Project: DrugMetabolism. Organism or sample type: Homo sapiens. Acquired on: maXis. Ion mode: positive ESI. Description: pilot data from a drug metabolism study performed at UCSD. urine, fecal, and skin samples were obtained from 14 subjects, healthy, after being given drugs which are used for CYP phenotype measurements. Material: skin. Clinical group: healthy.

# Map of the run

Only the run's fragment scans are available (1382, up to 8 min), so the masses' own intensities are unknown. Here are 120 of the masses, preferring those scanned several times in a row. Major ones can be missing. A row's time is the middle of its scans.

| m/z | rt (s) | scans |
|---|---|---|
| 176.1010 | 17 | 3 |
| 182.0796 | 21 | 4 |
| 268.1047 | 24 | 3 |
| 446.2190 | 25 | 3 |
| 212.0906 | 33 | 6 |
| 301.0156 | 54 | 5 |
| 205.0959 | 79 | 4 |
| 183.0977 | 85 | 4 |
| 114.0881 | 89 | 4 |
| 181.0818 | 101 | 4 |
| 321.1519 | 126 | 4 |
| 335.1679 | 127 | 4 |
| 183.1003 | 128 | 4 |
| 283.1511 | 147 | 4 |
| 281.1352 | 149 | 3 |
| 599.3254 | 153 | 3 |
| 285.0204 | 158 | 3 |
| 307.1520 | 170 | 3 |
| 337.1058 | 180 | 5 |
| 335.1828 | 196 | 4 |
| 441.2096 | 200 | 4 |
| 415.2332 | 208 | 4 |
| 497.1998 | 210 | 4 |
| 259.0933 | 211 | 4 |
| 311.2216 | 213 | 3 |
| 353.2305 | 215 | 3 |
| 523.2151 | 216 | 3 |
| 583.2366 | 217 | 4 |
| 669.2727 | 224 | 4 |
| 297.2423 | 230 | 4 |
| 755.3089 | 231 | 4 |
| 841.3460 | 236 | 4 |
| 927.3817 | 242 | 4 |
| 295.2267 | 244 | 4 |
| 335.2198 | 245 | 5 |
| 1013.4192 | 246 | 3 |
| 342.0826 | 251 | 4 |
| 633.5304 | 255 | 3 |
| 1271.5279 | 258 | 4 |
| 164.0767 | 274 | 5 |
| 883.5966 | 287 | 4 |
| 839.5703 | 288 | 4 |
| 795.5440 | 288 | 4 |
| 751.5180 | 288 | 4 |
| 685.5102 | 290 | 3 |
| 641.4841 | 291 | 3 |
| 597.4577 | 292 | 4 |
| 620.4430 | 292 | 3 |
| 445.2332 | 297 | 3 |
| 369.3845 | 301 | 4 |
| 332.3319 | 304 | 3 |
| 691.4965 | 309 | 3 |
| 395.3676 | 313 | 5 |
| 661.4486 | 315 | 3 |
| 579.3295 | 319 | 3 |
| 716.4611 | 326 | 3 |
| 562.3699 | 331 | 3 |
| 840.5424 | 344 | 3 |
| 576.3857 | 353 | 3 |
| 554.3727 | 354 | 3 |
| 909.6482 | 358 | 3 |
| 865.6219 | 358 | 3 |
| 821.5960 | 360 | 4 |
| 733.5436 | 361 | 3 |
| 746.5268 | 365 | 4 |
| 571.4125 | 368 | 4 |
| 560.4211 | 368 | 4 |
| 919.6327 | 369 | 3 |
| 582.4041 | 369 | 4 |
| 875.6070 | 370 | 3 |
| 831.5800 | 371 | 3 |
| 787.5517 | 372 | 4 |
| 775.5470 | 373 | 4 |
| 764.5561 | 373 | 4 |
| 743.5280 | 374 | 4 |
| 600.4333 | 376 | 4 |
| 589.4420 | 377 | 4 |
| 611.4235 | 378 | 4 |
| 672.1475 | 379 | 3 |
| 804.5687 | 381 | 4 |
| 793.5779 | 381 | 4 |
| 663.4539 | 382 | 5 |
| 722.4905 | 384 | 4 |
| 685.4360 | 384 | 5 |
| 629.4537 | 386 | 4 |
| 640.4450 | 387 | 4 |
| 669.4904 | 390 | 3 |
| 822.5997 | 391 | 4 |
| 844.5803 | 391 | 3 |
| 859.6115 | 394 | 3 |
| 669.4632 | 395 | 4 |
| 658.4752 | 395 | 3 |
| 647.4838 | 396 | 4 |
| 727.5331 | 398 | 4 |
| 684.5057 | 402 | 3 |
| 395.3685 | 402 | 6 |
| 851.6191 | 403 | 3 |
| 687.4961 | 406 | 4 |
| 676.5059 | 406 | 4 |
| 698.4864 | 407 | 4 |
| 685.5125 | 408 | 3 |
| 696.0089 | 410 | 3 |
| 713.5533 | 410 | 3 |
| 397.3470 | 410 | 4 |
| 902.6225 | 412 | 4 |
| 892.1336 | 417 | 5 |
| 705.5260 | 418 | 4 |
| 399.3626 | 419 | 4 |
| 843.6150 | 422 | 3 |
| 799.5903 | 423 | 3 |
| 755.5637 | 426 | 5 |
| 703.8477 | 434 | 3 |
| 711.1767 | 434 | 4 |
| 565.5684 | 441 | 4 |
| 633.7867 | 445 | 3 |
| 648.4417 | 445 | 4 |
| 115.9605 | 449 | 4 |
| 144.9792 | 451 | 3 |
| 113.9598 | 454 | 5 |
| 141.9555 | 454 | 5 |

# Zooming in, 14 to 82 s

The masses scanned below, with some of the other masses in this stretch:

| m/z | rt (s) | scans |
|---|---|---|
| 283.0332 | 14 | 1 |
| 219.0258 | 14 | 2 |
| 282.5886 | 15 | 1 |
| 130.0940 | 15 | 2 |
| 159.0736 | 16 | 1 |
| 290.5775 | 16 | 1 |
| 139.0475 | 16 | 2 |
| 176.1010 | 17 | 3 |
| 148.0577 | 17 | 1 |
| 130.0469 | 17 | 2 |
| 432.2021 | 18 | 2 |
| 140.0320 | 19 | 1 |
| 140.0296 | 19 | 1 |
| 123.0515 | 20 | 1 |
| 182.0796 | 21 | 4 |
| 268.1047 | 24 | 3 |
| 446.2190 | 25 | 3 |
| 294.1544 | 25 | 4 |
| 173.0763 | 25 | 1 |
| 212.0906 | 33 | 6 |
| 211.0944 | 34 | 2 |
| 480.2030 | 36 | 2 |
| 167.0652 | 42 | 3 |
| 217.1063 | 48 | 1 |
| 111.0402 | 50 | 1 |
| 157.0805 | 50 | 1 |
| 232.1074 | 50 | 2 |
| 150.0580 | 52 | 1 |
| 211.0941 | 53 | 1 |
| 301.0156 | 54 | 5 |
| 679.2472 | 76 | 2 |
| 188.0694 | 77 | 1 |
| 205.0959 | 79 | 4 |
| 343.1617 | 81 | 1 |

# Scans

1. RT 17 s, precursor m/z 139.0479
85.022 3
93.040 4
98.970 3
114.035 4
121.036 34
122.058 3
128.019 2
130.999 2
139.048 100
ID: Composition C4H8N2NaO2+; not identified further. This scan alone may not settle the call.
Fragment ions: 139.048 precursor; 121.036 C4H6N2NaO+ (loss of H2O)

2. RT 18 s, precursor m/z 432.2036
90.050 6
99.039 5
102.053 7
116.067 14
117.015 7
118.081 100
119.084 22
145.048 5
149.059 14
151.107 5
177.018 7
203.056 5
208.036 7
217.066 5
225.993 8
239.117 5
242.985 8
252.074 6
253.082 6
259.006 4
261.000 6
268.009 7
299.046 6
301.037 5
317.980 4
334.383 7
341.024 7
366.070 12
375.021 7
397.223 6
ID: Ion formula probably C23H30NO7+. This scan alone may not settle the call. Much of the strong signal is not assigned to this ion.

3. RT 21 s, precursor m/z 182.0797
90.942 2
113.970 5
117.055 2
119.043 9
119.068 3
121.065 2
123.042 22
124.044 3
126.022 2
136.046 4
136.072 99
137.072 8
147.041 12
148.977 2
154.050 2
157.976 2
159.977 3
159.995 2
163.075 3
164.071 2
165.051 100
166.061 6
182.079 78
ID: Composition C9H12NO3+; not identified further. This scan alone may not settle the call.

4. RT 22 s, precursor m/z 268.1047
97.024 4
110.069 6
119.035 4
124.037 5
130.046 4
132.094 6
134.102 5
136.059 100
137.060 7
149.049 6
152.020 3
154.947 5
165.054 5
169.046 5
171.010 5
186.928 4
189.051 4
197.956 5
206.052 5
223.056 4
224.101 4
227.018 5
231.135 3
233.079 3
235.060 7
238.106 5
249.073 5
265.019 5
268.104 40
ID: Likely formula C10H13N5O4 ([M+H]+, ion C10H14N5O4+). Class: Purine nucleosides.
Structure candidates for C10H13N5O4 [M+H]+, most likely first: Adenosine, Nc1ncnc2c1ncn2C1OC(CO)C(O)C1O 20%; something else 80%
Fragment ions: 268.104 precursor; 136.059 C4H10NO4+

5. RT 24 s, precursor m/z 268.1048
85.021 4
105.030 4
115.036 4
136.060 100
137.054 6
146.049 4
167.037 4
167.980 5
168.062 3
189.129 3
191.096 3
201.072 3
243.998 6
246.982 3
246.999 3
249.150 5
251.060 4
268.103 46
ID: Likely formula C10H13N5O4 ([M+H]+, ion C10H14N5O4+). This scan alone may not settle the call.
Structure candidates for C10H13N5O4 [M+H]+, most likely first: Adenosine, Nc1ncnc2c1ncn2C1OC(CO)C(O)C1O 18%; 2-(6-aminopurin-9-yl)-5-methoxyoxolane-3,4-diol, COC1OC(n2cnc3c(N)ncnc32)C(O)C1O 7%; 2-(hydroxymethyl)-5-(2-imino-1H-purin-9-yl)oxolane-3,4-diol, N=c1nc2c(c[nH]1)ncn2C1OC(CO)C(O)C1O 3%; something else 72%

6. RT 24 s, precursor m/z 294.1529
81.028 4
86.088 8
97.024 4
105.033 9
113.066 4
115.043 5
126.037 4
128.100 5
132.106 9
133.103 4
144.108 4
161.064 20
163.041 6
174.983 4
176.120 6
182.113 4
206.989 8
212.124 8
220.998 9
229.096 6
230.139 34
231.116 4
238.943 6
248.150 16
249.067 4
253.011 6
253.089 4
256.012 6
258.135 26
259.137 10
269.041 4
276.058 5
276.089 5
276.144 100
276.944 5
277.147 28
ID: Ion formula probably C12H24NO7+.
Fragment ions: 276.144 C12H22NO6+ (loss of H2O); 248.150 C11H22NO5+ (loss of CH2O2); 230.139 C11H20NO4+ (loss of CH2O2 + H2O); 105.033 C7H5O+

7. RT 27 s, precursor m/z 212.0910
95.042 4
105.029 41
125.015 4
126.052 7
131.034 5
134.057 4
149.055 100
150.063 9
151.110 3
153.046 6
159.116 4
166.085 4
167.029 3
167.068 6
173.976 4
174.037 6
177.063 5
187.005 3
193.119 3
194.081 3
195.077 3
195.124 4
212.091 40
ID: Ion formula probably C10H14NO4+. This scan alone may not settle the call. Much of the strong signal is not assigned to this ion.

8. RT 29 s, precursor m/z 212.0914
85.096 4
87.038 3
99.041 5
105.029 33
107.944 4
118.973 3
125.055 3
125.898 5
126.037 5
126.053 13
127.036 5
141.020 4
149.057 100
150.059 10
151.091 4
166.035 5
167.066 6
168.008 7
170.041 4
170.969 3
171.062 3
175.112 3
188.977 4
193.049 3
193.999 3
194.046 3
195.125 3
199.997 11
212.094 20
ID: Likely formula C10H10O4 ([M+NH4]+, ion C10H14NO4+).
Structure candidates for C10H10O4 [M+NH4]+, most likely first: 2-formyloxyethyl benzoate, O=COCCOC(=O)c1ccccc1 (in silico) 19%; something else 81%
Fragment ions: 149.057 C9H9O2+ (loss of CH5NO2)

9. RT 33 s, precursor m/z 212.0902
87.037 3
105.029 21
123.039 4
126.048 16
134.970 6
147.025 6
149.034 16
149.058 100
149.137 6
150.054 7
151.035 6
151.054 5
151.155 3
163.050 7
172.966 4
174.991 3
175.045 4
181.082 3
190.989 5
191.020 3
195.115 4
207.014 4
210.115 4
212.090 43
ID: Likely formula C10H10O4 ([M+NH4]+, ion C10H14NO4+).
Structure candidates for C10H10O4 [M+NH4]+, most likely first: 2-formyloxyethyl benzoate, O=COCCOC(=O)c1ccccc1 (in silico) 19%; something else 81%
Fragment ions: 212.090 precursor; 150.054 C8H8NO2+ (loss of C2H6O2); 149.058 C9H9O2+ (loss of CH5NO2)

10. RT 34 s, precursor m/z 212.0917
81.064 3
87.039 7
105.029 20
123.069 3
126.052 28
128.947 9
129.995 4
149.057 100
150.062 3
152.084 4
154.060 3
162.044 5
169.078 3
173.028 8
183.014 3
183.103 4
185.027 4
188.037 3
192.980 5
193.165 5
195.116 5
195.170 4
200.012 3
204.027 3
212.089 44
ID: Ion formula probably C10H14NO4+.
Structure candidates for C10H10O4 [M+NH4]+, most likely first: 2-formyloxyethyl benzoate, O=COCCOC(=O)c1ccccc1 (in silico) 15%; something else 85%
Fragment ions: 212.089 precursor; 149.057 C9H9O2+ (loss of CH5NO2)

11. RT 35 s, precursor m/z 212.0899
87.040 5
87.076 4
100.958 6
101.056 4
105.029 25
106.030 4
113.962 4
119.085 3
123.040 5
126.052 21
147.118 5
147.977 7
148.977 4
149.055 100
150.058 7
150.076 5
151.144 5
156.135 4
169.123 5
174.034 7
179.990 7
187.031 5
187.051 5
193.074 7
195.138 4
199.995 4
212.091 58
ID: Likely formula C10H10O4 ([M+NH4]+, ion C10H14NO4+). Much of the strong signal is not assigned to this ion.

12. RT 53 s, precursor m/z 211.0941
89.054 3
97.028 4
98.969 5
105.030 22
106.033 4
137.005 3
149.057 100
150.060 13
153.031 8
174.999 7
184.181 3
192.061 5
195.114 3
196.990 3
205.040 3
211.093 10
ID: Ion formula probably C11H15O4+. This scan alone may not settle the call. Much of the strong signal is not assigned to this ion.

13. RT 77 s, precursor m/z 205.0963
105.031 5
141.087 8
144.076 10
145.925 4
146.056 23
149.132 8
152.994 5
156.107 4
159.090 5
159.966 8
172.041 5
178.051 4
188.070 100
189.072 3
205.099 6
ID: Likely Tryptophan, NC(Cc1c[nH]c2ccccc12)C(=O)O (C11H12N2O2, [M+H]+). This scan alone may not settle the call.
Structure candidates for C11H12N2O2 [M+H]+, most likely first: Tryptophan, NC(Cc1c[nH]c2ccccc12)C(=O)O 77%; something else 23%
Fragment ions: 205.099 precursor; 188.070 C11H10NO2+ (loss of NH3); 159.090 C10H11N2+ tryptophan immonium

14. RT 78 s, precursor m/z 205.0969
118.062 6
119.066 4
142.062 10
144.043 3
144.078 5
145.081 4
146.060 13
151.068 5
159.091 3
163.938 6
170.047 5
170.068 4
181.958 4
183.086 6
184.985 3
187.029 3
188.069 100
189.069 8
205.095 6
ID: Likely Tryptophan, NC(Cc1c[nH]c2ccccc12)C(=O)O (C11H12N2O2, [M+H]+). Class: Indoles and derivatives. This scan alone may not settle the call.
Structure candidates for C11H12N2O2 [M+H]+, most likely first: Tryptophan, NC(Cc1c[nH]c2ccccc12)C(=O)O 87%; something else 13%
Fragment ions: 205.095 precursor; 188.069 C11H10NO2+ (loss of NH3); 146.060 C9H8NO+ (loss of C2H5NO)

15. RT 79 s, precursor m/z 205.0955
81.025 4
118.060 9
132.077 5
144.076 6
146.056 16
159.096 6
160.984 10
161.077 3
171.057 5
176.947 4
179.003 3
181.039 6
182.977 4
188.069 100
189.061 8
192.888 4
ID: Likely formula C11H12N2O2 ([M+H]+, ion C11H13N2O2+). This scan alone may not settle the call.
Fragment ions: 188.069 C11H10NO2+ (loss of NH3)

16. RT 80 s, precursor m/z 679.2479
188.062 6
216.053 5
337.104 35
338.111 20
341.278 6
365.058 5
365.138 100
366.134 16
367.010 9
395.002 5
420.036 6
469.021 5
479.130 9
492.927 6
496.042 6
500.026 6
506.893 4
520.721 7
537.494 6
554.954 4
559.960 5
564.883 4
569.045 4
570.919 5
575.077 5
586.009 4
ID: Ion formula probably C35H35N8O5S+. This scan alone may not settle the call.
Structure candidates for C35H34N8O5S [M+H]+, most likely first: [C-]#[N+]C(=Cc1cc2c(s1)-c1ccc(N(C)CCOC(=O)NCc3ccc(COc4nc(N)nc5nc[nH]c45)cc3)cc1C2(C)C)C(=O)OC 9%; COC(=O)C(C#N)=Cc1cc2c(s1)-c1ccc(N(C)CCOC(=O)NCc3ccc(COc4nc(N)nc5nc[nH]c45)cc3)cc1C2(C)C 4%; something else 87%

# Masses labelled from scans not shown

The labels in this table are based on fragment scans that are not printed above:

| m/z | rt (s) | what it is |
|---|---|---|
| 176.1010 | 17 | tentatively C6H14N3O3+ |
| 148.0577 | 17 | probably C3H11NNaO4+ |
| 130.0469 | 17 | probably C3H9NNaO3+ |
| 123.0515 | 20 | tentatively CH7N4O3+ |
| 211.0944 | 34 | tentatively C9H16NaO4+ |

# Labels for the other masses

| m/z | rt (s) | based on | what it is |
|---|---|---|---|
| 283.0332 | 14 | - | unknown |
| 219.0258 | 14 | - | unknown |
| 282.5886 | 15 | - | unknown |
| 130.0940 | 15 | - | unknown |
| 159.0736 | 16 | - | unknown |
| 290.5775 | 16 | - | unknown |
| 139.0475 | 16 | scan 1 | probably C4H8N2NaO2+ |
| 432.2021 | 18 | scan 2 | tentatively C23H30NO7+ (the spectrum may be mixed) |
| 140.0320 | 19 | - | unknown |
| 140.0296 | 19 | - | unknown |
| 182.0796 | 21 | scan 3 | probably C9H12NO3+ |
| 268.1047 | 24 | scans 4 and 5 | probably C10H13N5O4 [M+H]+ |
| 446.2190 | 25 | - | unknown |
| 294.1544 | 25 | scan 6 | tentatively C12H24NO7+ |
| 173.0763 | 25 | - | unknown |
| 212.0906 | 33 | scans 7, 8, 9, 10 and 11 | probably C10H10O4 [M+NH4]+ |
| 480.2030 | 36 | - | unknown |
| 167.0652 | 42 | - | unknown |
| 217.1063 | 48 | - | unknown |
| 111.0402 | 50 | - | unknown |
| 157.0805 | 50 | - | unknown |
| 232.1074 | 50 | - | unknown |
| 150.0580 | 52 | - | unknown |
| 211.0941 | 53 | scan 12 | tentatively C11H15O4+ (the spectrum may be mixed) |
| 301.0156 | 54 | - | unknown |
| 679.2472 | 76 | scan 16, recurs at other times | tentatively C35H35N8O5S+ (perhaps background, or a peak's tail) |
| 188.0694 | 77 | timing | probably [M+H-NH3]+ of the molecule that gives 205.0959 (likely Tryptophan) |
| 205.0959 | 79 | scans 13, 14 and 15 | likely Tryptophan, C11H12N2O2 [M+H]+ |
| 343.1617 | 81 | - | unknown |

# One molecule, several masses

- At 79 s, 2 masses probably come from one molecule, likely Tryptophan (C11H12N2O2): 205.0959 [M+H]+ and 188.0694 [M+H-NH3]+.